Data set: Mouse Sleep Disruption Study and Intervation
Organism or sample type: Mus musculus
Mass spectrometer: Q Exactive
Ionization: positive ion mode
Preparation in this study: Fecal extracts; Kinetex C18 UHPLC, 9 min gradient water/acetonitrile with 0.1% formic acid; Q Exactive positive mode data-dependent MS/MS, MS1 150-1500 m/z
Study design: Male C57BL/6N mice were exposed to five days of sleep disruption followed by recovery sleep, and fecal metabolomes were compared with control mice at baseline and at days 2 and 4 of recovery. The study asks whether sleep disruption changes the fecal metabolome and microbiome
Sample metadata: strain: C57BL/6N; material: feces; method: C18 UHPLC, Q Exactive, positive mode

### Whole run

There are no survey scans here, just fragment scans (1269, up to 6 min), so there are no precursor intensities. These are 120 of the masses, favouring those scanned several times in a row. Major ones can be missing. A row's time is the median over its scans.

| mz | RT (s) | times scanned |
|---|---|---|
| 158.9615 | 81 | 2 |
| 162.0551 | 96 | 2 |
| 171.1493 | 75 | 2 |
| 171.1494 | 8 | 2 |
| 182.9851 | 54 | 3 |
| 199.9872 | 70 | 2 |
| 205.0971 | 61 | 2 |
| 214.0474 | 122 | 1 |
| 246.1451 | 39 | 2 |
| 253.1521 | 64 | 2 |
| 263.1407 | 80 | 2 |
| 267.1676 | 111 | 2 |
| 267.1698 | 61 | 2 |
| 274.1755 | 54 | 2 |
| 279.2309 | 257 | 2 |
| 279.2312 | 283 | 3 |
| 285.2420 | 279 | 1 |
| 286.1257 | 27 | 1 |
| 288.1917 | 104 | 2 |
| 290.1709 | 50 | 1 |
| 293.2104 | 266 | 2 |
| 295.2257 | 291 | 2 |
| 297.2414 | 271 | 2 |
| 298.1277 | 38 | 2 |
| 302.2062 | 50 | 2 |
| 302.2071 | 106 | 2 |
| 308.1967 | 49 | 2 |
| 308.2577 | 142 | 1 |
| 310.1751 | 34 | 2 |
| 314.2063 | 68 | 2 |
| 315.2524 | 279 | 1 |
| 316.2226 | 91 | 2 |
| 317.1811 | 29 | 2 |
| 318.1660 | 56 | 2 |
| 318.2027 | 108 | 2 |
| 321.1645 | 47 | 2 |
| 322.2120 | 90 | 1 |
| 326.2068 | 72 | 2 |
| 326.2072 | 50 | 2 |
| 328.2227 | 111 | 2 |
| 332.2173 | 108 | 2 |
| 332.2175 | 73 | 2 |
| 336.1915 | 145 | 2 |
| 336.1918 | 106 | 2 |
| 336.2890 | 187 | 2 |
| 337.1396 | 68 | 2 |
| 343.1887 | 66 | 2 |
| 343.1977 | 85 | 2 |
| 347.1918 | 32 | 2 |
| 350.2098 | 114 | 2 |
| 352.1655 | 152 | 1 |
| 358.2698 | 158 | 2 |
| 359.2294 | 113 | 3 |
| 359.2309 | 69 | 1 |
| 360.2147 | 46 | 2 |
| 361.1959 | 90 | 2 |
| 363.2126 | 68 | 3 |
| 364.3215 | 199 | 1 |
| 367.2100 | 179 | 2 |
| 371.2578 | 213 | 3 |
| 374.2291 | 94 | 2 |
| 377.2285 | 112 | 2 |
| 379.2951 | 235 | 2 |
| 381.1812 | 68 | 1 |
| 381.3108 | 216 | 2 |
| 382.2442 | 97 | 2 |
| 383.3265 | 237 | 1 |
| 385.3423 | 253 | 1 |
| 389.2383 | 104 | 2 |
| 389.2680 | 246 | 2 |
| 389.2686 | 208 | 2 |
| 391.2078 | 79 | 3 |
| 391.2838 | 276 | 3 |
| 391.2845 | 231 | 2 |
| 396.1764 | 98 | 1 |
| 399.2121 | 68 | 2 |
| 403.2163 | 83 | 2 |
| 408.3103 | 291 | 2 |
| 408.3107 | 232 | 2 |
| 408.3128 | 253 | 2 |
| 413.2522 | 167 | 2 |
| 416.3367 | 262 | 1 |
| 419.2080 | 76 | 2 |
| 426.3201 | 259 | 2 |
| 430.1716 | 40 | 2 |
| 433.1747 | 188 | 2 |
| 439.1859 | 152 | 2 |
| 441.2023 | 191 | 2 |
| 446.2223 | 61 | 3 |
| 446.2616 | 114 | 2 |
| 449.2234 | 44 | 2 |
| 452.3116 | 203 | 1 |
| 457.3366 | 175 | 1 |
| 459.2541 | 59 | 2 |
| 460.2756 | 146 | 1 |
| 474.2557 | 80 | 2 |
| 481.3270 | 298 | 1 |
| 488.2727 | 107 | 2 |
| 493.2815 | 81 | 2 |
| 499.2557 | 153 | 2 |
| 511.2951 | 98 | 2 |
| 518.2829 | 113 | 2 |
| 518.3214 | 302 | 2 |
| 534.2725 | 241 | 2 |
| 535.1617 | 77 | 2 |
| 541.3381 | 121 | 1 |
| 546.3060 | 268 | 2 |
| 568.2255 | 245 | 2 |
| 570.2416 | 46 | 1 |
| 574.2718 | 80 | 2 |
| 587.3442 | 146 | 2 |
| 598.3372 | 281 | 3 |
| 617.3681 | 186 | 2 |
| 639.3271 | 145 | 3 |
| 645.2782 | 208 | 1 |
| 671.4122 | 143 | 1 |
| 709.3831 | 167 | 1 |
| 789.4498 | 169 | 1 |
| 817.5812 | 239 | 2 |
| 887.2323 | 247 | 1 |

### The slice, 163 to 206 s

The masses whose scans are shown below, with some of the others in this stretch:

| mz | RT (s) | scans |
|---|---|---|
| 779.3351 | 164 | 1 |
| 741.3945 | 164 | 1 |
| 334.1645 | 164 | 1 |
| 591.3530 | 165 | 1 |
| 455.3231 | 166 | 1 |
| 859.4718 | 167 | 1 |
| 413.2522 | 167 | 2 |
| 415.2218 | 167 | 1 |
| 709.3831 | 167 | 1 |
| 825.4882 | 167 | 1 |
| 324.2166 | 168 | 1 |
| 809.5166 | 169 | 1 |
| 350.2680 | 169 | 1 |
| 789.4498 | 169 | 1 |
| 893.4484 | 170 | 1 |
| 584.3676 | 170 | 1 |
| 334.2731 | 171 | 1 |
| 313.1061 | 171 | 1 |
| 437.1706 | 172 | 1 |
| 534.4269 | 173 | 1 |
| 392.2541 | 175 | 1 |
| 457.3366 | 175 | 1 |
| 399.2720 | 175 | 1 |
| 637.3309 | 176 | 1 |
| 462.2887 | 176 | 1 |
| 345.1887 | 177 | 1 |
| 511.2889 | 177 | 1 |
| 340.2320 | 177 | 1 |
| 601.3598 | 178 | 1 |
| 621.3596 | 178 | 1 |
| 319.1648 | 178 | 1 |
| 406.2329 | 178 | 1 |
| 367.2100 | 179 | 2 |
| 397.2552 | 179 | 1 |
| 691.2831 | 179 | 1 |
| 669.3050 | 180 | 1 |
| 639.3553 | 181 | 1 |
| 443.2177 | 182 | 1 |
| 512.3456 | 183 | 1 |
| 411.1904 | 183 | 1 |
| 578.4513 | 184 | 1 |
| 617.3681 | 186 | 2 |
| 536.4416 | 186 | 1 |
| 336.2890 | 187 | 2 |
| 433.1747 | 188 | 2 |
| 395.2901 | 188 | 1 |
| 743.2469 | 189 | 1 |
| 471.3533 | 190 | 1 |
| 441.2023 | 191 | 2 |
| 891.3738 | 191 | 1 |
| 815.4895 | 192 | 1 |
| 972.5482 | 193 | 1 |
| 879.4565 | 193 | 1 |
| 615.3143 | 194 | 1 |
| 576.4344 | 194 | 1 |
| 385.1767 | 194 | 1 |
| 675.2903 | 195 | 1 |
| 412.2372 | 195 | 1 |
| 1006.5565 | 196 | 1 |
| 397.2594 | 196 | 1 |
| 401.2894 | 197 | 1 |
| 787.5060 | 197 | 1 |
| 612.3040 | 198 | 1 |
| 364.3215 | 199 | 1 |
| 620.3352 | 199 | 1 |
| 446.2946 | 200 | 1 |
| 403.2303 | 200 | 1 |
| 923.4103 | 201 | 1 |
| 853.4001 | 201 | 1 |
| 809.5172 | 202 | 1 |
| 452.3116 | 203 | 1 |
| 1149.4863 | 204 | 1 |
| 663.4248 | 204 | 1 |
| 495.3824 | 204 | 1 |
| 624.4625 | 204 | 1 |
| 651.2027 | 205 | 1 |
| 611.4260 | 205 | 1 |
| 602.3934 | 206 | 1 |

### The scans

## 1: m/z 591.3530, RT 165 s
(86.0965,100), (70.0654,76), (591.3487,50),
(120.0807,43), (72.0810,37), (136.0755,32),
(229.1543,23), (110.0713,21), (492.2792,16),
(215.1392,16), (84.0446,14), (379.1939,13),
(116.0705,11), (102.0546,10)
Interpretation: Low-mass fragments fit 116.0705 C5H10NO2+, 102.0546 C4H8NO2+, 86.0965 C5H12N+, 84.0446 C4H6NO+, 72.0810 C4H10N+, 70.0654 C4H8N+. Formula: undetermined. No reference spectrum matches.

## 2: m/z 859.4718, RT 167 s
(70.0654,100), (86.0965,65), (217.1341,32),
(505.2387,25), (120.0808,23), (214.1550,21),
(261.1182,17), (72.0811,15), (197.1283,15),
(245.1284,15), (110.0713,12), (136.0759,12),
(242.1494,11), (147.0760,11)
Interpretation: C40H63N10O11+; most likely C40H62N10O11 as [M+H]+. No structure assigned.
Peak assignments: 70.0654 C4H8N+ | 72.0811 C4H10N+ | 86.0965 C5H12N+ | 110.0713 C5H8N3+ | 136.0759 C8H10NO+ | 147.0760 C5H11N2O3+ | 197.1283 C10H17N2O2+ | 214.1550 C10H20N3O2+ | 217.1341 C13H17N2O+ | 242.1494 C11H20N3O3+ | 245.1284 C14H17N2O2+

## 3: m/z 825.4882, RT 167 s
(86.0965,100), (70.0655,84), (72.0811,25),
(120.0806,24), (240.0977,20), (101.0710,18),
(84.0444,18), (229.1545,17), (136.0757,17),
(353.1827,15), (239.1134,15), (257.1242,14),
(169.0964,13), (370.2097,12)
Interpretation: Low-mass fragments fit 101.0710 C4H9N2O+, 86.0965 C5H12N+, 84.0444 C4H6NO+, 72.0811 C4H10N+, 70.0655 C4H8N+. Formula: undetermined. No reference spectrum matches.

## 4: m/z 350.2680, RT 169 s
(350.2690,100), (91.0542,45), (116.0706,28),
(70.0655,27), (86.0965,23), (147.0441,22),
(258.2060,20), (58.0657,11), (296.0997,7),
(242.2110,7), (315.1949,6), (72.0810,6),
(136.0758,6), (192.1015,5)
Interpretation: Best ion formula, uncertain: C21H36NO3+.
Peak assignments: 58.0657 C3H8N+ | 70.0655 C4H8N+ | 72.0810 C4H10N+ | 86.0965 C5H12N+ | 91.0542 C7H7+ | 116.0706 C5H10NO2+ | 136.0758 C8H10NO+ | 147.0441 C9H7O2+ | 192.1015 C11H14NO2+ | 242.2110 C14H28NO2+ | 258.2060 C14H28NO3+ loss of C7H8 | 350.2690 C21H36NO3+ (precursor)

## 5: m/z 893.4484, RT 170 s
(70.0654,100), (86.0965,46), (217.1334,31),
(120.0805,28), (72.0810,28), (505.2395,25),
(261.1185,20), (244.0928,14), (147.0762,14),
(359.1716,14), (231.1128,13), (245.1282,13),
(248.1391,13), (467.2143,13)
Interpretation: Low-mass fragments fit 86.0965 C5H12N+, 72.0810 C4H10N+, 70.0654 C4H8N+. Formula: undetermined. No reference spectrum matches.

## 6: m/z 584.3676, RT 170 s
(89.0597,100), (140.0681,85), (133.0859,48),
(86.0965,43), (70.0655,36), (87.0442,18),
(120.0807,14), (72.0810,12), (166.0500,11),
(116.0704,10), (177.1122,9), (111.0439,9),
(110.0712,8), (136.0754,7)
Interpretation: Low-mass fragments fit 116.0704 C5H10NO2+, 89.0597 C4H9O2+, 87.0442 C4H7O2+, 86.0965 C5H12N+, 72.0810 C4H10N+, 70.0655 C4H8N+. Formula: undetermined. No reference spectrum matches.

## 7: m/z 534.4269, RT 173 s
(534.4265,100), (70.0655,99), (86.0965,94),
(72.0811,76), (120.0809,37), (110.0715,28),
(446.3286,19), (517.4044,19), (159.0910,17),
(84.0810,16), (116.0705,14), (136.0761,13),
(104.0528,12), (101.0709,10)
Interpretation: Best ion formula, uncertain: C31H56N3O4+.
Peak assignments: 70.0655 C4H8N+ | 72.0811 C4H10N+ | 84.0810 C5H10N+ | 86.0965 C5H12N+ | 101.0709 C4H9N2O+ | 110.0715 C5H8N3+ | 116.0705 C5H10NO2+ | 136.0761 C8H10NO+ | 159.0910 C10H11N2+ | 446.3286 C27H44NO4+ loss of C4H12N2 | 534.4265 C31H56N3O4+ (precursor)

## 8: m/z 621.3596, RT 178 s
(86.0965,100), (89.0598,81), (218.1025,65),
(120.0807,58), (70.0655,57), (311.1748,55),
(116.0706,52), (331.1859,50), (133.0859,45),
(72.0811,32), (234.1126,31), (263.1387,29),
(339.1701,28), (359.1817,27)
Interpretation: Low-mass fragments fit 116.0706 C5H10NO2+, 89.0598 C4H9O2+, 86.0965 C5H12N+, 72.0811 C4H10N+, 70.0655 C4H8N+. Formula: undetermined. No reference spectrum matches.

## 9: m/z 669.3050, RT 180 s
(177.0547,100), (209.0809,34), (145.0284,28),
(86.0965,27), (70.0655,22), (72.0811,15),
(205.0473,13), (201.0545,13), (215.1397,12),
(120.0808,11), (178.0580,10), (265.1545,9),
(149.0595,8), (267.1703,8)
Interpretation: Best ion formula, uncertain: C35H45N2O11+. This scan alone may not settle the call.
Peak assignments: 70.0655 C4H8N+ | 72.0811 C4H10N+ | 86.0965 C5H12N+ | 145.0284 C9H5O2+ | 149.0595 C9H9O2+ | 177.0547 C10H9O3+ | 201.0545 C12H9O3+ | 209.0809 C11H13O4+ | 215.1397 C10H19N2O3+ | 265.1545 C14H21N2O3+ | 267.1703 C14H23N2O3+

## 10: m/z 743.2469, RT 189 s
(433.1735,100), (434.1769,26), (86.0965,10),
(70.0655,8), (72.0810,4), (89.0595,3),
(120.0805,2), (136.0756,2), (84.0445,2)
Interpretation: Low-mass fragments fit 86.0965 C5H12N+, 70.0655 C4H8N+. Formula: undetermined. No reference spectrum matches.

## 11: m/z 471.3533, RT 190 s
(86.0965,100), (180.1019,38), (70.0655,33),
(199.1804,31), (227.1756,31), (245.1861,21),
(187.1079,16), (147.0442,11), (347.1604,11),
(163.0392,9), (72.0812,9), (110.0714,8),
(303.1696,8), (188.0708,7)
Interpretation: C24H47N4O5+; most likely C24H46N4O5 as [M+H]+. No structure assigned.
Peak assignments: 70.0655 C4H8N+ | 72.0812 C4H10N+ | 86.0965 C5H12N+ | 110.0714 C5H8N3+ | 147.0442 C9H7O2+ | 163.0392 C9H7O3+ | 180.1019 C10H14NO2+ | 187.1079 C8H15N2O3+ | 188.0708 C11H10NO2+ | 199.1804 C11H23N2O+ | 227.1756 C12H23N2O2+ | 245.1861 C12H25N2O3+

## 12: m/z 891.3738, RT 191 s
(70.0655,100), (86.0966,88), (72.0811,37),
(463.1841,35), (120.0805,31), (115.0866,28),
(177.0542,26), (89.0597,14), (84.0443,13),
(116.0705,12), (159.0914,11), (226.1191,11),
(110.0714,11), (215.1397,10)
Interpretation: Low-mass fragments fit 159.0914 C10H11N2+, 116.0705 C5H10NO2+, 115.0866 C5H11N2O+, 89.0597 C4H9O2+, 86.0966 C5H12N+, 84.0443 C4H6NO+, 72.0811 C4H10N+, 70.0655 C4H8N+. Formula: undetermined. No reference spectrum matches.

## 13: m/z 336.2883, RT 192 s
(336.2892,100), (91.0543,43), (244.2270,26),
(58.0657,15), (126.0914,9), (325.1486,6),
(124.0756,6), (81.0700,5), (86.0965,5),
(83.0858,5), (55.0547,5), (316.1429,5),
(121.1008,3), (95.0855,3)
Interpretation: C21H38NO2+; most likely C21H38NO2 as [M]+. No structure assigned.
Peak assignments: 55.0547 C4H7+ | 58.0657 C3H8N+ | 81.0700 C6H9+ | 83.0858 C6H11+ | 86.0965 C5H12N+ | 91.0543 C7H7+ | 95.0855 C7H11+ | 121.1008 C9H13+ | 124.0756 C7H10NO+ | 126.0914 C7H12NO+ | 244.2270 C14H30NO2+ loss of C7H8 | 336.2892 C21H38NO2+ (precursor)
Chance of each structure for C21H38NO2 [M]+: 0.22 C[N+](C)(CCCCCCCCCCC(O)CO)Cc1ccccc1 (in silico) | 0.78 none of these

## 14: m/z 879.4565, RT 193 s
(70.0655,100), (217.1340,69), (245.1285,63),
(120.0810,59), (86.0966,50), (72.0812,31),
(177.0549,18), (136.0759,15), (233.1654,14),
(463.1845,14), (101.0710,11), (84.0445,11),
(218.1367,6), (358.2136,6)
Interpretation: Low-mass fragments fit 101.0710 C4H9N2O+, 86.0966 C5H12N+, 84.0445 C4H6NO+, 72.0812 C4H10N+, 70.0655 C4H8N+. Formula: undetermined. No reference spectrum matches.

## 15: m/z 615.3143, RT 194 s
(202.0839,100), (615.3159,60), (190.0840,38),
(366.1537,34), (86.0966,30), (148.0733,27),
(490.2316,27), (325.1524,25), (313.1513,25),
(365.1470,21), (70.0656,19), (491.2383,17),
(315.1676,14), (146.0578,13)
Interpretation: Tentatively Urobilinogen, CCC1=C(C)C(Cc2[nH]c(Cc3[nH]c(CC4NC(=O)C(C)=C4CC)c(C)c3CCC(=O)O)c(CCC(=O)O)c2C)NC1=O (C33H44N4O6, [M+Na]+). Likely class: Tetrapyrroles and derivatives.
Peak assignments: 70.0656 C4H8N+ | 86.0966 C5H12N+ | 146.0578 C7H9NNaO+ | 148.0733 C7H11NNaO+ | 190.0840 C9H13NNaO2+ | 202.0839 C10H13NNaO2+ | 491.2383 C28H36NaO6+ | 615.3159 C33H44N4NaO6+ (precursor)
Chance of each structure for C33H44N4O6 [M+Na]+: 0.63 Urobilinogen, CCC1=C(C)C(Cc2[nH]c(Cc3[nH]c(CC4NC(=O)C(C)=C4CC)c(C)c3CCC(=O)O)c(CCC(=O)O)c2C)NC1=O | 0.04 CCC1=C(C)C(Cc2[nH]c(Cc3[nH]c(CC4NC(=O)C(CC)=C4C)c(C)c3CCC(=O)O)c(CCC(=O)O)c2C)NC1=O | 0.33 none of these

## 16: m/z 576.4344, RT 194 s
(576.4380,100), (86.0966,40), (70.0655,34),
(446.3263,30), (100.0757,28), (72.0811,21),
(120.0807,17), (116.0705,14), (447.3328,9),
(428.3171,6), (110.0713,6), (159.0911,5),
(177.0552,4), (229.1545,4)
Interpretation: Best ion formula, uncertain: C33H58N3O5+.
Peak assignments: 70.0655 C4H8N+ | 72.0811 C4H10N+ | 86.0966 C5H12N+ | 100.0757 C5H10NO+ | 110.0713 C5H8N3+ | 116.0705 C5H10NO2+ | 159.0911 C10H11N2+ | 177.0552 C10H9O3+ | 229.1545 C11H21N2O3+ | 428.3171 C27H42NO3+ | 446.3263 C27H44NO4+ | 576.4380 C33H58N3O5+ (precursor)
Chance of each structure for C33H57N3O5 [M+H]+: 0.12 CC(=O)NCCCCNCCCNC(=O)CCC(C)C1CCC2C3C(O)CC4CC(O)CCC4(C)C3CC(=O)C12C (in silico) | 0.88 none of these

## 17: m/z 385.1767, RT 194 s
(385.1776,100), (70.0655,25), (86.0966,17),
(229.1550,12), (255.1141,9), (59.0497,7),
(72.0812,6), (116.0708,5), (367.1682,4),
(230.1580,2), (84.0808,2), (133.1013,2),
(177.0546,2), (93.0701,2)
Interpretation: Best ion formula, uncertain: C21H25N2O5+.
Peak assignments: 59.0497 C3H7O+ | 70.0655 C4H8N+ | 72.0812 C4H10N+ | 84.0808 C5H10N+ | 86.0966 C5H12N+ | 93.0701 C7H9+ | 116.0708 C5H10NO2+ | 133.1013 C10H13+ | 177.0546 C10H9O3+ | 255.1141 C15H15N2O2+ | 385.1776 C21H25N2O5+ (precursor)

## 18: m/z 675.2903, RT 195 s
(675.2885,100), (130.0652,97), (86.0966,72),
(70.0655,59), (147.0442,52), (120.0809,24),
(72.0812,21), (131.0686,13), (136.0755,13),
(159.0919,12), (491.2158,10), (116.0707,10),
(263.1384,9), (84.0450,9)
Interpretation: Low-mass fragments fit 130.0652 C9H8N+, 116.0707 C5H10NO2+, 86.0966 C5H12N+, 84.0450 C4H6NO+, 72.0812 C4H10N+, 70.0655 C4H8N+. Formula: undetermined. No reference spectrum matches.

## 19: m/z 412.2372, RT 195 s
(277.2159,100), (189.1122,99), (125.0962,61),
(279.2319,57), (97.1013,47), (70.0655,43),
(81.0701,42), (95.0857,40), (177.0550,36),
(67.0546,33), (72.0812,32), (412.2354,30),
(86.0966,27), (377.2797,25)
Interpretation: Low-mass fragments fit 97.1013 C7H13+, 95.0857 C7H11+, 86.0966 C5H12N+, 81.0701 C6H9+, 72.0812 C4H10N+, 70.0655 C4H8N+, 67.0546 C5H7+. Formula: undetermined. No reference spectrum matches.

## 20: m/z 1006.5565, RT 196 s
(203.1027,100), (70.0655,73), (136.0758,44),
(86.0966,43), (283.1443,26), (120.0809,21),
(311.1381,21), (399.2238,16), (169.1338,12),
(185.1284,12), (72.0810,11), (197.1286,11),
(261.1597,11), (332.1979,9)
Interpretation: Best ion formula, uncertain: C51H76N9O12+. This scan alone may not settle the call.
Peak assignments: 70.0655 C4H8N+ | 72.0810 C4H10N+ | 86.0966 C5H12N+ | 136.0758 C8H10NO+ | 169.1338 C9H17N2O+ | 185.1284 C9H17N2O2+ | 197.1286 C10H17N2O2+ | 261.1597 C15H21N2O2+ | 283.1443 C17H19N2O2+

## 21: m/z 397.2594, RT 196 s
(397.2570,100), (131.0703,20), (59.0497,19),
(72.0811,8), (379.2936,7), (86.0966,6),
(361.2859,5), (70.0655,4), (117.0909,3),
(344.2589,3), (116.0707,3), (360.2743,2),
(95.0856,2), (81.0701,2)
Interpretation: Low-mass fragments fit 116.0707 C5H10NO2+, 95.0856 C7H11+, 86.0966 C5H12N+, 81.0701 C6H9+, 72.0811 C4H10N+, 70.0655 C4H8N+, 59.0497 C3H7O+. Formula: undetermined. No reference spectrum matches.

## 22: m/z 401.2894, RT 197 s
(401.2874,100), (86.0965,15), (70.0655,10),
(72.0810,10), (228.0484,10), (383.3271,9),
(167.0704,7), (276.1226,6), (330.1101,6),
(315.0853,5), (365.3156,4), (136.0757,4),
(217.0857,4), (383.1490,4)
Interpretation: Low-mass fragments fit 86.0965 C5H12N+, 72.0810 C4H10N+, 70.0655 C4H8N+. Formula: undetermined. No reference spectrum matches.

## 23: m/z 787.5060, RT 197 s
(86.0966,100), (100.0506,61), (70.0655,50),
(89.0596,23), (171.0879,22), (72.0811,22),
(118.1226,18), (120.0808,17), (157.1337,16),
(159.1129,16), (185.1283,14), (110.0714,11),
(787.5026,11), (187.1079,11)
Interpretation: Low-mass fragments fit 118.1226 C6H16NO+, 89.0596 C4H9O2+, 86.0966 C5H12N+, 72.0811 C4H10N+, 70.0655 C4H8N+. Formula: undetermined. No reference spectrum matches.

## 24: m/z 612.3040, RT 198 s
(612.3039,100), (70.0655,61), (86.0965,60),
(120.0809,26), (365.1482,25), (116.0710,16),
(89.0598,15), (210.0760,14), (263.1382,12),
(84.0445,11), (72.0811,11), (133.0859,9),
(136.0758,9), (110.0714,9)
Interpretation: C34H43N3NaO6+; most likely C34H43N3O6 as [M+Na]+. No structure assigned. This ion alone may not settle the call.
Peak assignments: 70.0655 C4H8N+ | 72.0811 C4H10N+ | 84.0445 C4H6NO+ | 86.0965 C5H12N+ | 110.0714 C5H8N3+ | 116.0710 C5H10NO2+ | 136.0758 C8H10NO+ | 210.0760 C10H12NO4+ | 612.3039 C34H43N3NaO6+ (precursor)

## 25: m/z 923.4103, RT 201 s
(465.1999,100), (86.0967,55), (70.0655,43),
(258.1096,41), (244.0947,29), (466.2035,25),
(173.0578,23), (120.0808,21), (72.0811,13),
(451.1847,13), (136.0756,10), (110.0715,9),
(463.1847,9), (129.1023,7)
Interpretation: Low-mass fragments fit 86.0967 C5H12N+, 72.0811 C4H10N+, 70.0655 C4H8N+. Formula: undetermined. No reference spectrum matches.

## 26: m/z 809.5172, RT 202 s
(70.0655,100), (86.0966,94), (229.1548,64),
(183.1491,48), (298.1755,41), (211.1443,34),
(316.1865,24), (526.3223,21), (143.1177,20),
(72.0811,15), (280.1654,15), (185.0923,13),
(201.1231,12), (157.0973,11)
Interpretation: C39H69N8O10+; most likely C39H68N8O10 as [M+H]+. No structure assigned. This scan alone may not settle the call.
Peak assignments: 70.0655 C4H8N+ | 72.0811 C4H10N+ | 86.0966 C5H12N+ | 143.1177 C7H15N2O+ | 157.0973 C7H13N2O2+ | 183.1491 C10H19N2O+ | 185.0923 C8H13N2O3+ | 201.1231 C9H17N2O3+ | 211.1443 C11H19N2O2+ | 229.1548 C11H21N2O3+ | 280.1654 C14H22N3O3+

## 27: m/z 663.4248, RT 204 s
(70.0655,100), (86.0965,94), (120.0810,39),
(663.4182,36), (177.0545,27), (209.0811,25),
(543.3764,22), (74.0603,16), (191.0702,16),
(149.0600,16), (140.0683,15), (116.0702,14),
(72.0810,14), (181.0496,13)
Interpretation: Low-mass fragments fit 116.0702 C5H10NO2+, 86.0965 C5H12N+, 74.0603 C3H8NO+, 72.0810 C4H10N+, 70.0655 C4H8N+. Formula: undetermined. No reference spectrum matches.

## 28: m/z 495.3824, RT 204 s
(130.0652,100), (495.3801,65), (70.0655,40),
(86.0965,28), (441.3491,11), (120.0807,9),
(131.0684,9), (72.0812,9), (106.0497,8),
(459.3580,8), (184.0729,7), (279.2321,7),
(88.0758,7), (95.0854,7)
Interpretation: Best ion formula, uncertain: C28H51N2O5+. This scan alone may not settle the call.
Peak assignments: 70.0655 C4H8N+ | 72.0812 C4H10N+ | 86.0965 C5H12N+ | 88.0758 C4H10NO+ | 95.0854 C7H11+ | 106.0497 C3H8NO3+ | 130.0652 C9H8N+ | 279.2321 C18H31O2+ | 441.3491 C28H45N2O2+ loss of 3 H2O | 459.3580 C28H47N2O3+ loss of 2 H2O | 495.3801 C28H51N2O5+ (precursor)

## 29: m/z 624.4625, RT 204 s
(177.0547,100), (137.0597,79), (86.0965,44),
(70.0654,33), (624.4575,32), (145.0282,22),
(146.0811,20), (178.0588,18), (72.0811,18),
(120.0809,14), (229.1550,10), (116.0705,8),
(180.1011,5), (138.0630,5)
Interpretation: Low-mass fragments fit 146.0811 C6H12NO3+, 116.0705 C5H10NO2+, 86.0965 C5H12N+, 72.0811 C4H10N+, 70.0654 C4H8N+. Formula: undetermined. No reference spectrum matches.

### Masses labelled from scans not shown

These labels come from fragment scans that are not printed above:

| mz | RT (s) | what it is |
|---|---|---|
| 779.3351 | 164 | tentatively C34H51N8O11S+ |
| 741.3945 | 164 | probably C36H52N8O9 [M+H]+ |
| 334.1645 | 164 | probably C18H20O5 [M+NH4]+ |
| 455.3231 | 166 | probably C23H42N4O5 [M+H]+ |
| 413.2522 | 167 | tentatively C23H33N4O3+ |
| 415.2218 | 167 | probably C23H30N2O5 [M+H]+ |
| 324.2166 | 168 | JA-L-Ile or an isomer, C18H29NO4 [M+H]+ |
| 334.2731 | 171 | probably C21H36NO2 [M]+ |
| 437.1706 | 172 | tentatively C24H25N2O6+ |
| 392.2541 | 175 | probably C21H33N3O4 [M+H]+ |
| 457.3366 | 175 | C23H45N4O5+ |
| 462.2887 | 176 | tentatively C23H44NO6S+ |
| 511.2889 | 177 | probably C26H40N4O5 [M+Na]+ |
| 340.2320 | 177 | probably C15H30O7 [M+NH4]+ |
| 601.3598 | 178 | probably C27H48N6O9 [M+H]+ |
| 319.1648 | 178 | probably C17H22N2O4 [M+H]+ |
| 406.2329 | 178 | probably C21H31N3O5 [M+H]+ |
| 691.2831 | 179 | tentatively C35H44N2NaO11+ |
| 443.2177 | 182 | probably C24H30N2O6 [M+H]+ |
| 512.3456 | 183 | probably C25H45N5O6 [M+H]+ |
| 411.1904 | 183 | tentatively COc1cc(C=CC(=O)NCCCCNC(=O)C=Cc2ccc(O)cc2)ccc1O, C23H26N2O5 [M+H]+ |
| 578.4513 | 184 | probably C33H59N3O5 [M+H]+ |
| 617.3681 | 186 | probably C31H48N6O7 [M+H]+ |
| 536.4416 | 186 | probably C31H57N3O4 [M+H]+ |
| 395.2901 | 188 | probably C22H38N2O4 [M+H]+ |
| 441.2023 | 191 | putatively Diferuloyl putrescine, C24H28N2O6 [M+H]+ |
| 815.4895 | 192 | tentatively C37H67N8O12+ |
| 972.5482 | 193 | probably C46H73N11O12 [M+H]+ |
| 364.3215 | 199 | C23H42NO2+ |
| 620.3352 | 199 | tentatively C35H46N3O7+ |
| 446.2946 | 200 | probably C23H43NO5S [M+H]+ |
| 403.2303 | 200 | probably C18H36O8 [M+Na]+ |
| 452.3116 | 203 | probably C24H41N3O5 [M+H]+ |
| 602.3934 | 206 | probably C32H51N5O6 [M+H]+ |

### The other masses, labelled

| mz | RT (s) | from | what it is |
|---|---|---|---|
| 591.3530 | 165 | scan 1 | unknown |
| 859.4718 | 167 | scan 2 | probably C40H62N10O11 [M+H]+ |
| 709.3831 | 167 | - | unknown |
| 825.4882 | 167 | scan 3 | unknown |
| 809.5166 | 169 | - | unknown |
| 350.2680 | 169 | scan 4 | tentatively C21H36NO3+ |
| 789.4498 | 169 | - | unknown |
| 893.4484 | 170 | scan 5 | unknown |
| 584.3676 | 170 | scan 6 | unknown |
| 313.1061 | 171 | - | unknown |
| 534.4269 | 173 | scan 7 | tentatively C31H56N3O4+ |
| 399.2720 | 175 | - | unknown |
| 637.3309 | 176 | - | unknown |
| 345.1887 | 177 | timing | probably [M+Na]+ of the molecule that gives 340.2320 (C15H30O7) |
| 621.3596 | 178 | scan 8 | unknown |
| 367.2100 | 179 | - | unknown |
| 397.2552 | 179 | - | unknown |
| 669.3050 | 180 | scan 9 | tentatively C35H45N2O11+ |
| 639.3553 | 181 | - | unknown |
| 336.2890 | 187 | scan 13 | probably C21H38NO2 [M]+ |
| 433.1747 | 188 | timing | probably [M+Na]+ of the molecule that gives 411.1904 (C23H26N2O5) |
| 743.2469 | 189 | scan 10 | unknown |
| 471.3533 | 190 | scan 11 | probably C24H46N4O5 [M+H]+ |
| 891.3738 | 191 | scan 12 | unknown |
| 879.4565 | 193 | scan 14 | unknown |
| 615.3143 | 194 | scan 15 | tentatively Urobilinogen, C33H44N4O6 [M+Na]+ |
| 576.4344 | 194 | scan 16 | tentatively C33H58N3O5+ |
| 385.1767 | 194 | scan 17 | tentatively C21H25N2O5+ |
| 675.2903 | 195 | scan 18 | unknown |
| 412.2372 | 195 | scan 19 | unknown |
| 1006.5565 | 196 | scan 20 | tentatively C51H76N9O12+ |
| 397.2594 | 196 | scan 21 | unknown |
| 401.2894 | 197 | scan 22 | unknown |
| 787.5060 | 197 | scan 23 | unknown |
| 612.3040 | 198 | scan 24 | probably C34H43N3O6 [M+Na]+ |
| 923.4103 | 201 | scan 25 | unknown |
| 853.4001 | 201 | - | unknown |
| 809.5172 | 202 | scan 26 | probably C39H68N8O10 [M+H]+ |
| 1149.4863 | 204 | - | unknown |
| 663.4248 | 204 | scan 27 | unknown |
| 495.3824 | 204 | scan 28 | tentatively C28H51N2O5+ |
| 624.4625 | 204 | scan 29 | unknown |
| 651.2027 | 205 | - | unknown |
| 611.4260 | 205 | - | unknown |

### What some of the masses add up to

- At 177 s, 2 masses probably come from one molecule, C15H30O7: 340.2320 [M+NH4]+ and 345.1887 [M+Na]+.
- At 183 s, 2 masses probably come from one molecule, tentatively COc1cc(C=CC(=O)NCCCCNC(=O)C=Cc2ccc(O)cc2)ccc1O (C23H26N2O5): 411.1904 [M+H]+ and 433.1747 [M+Na]+.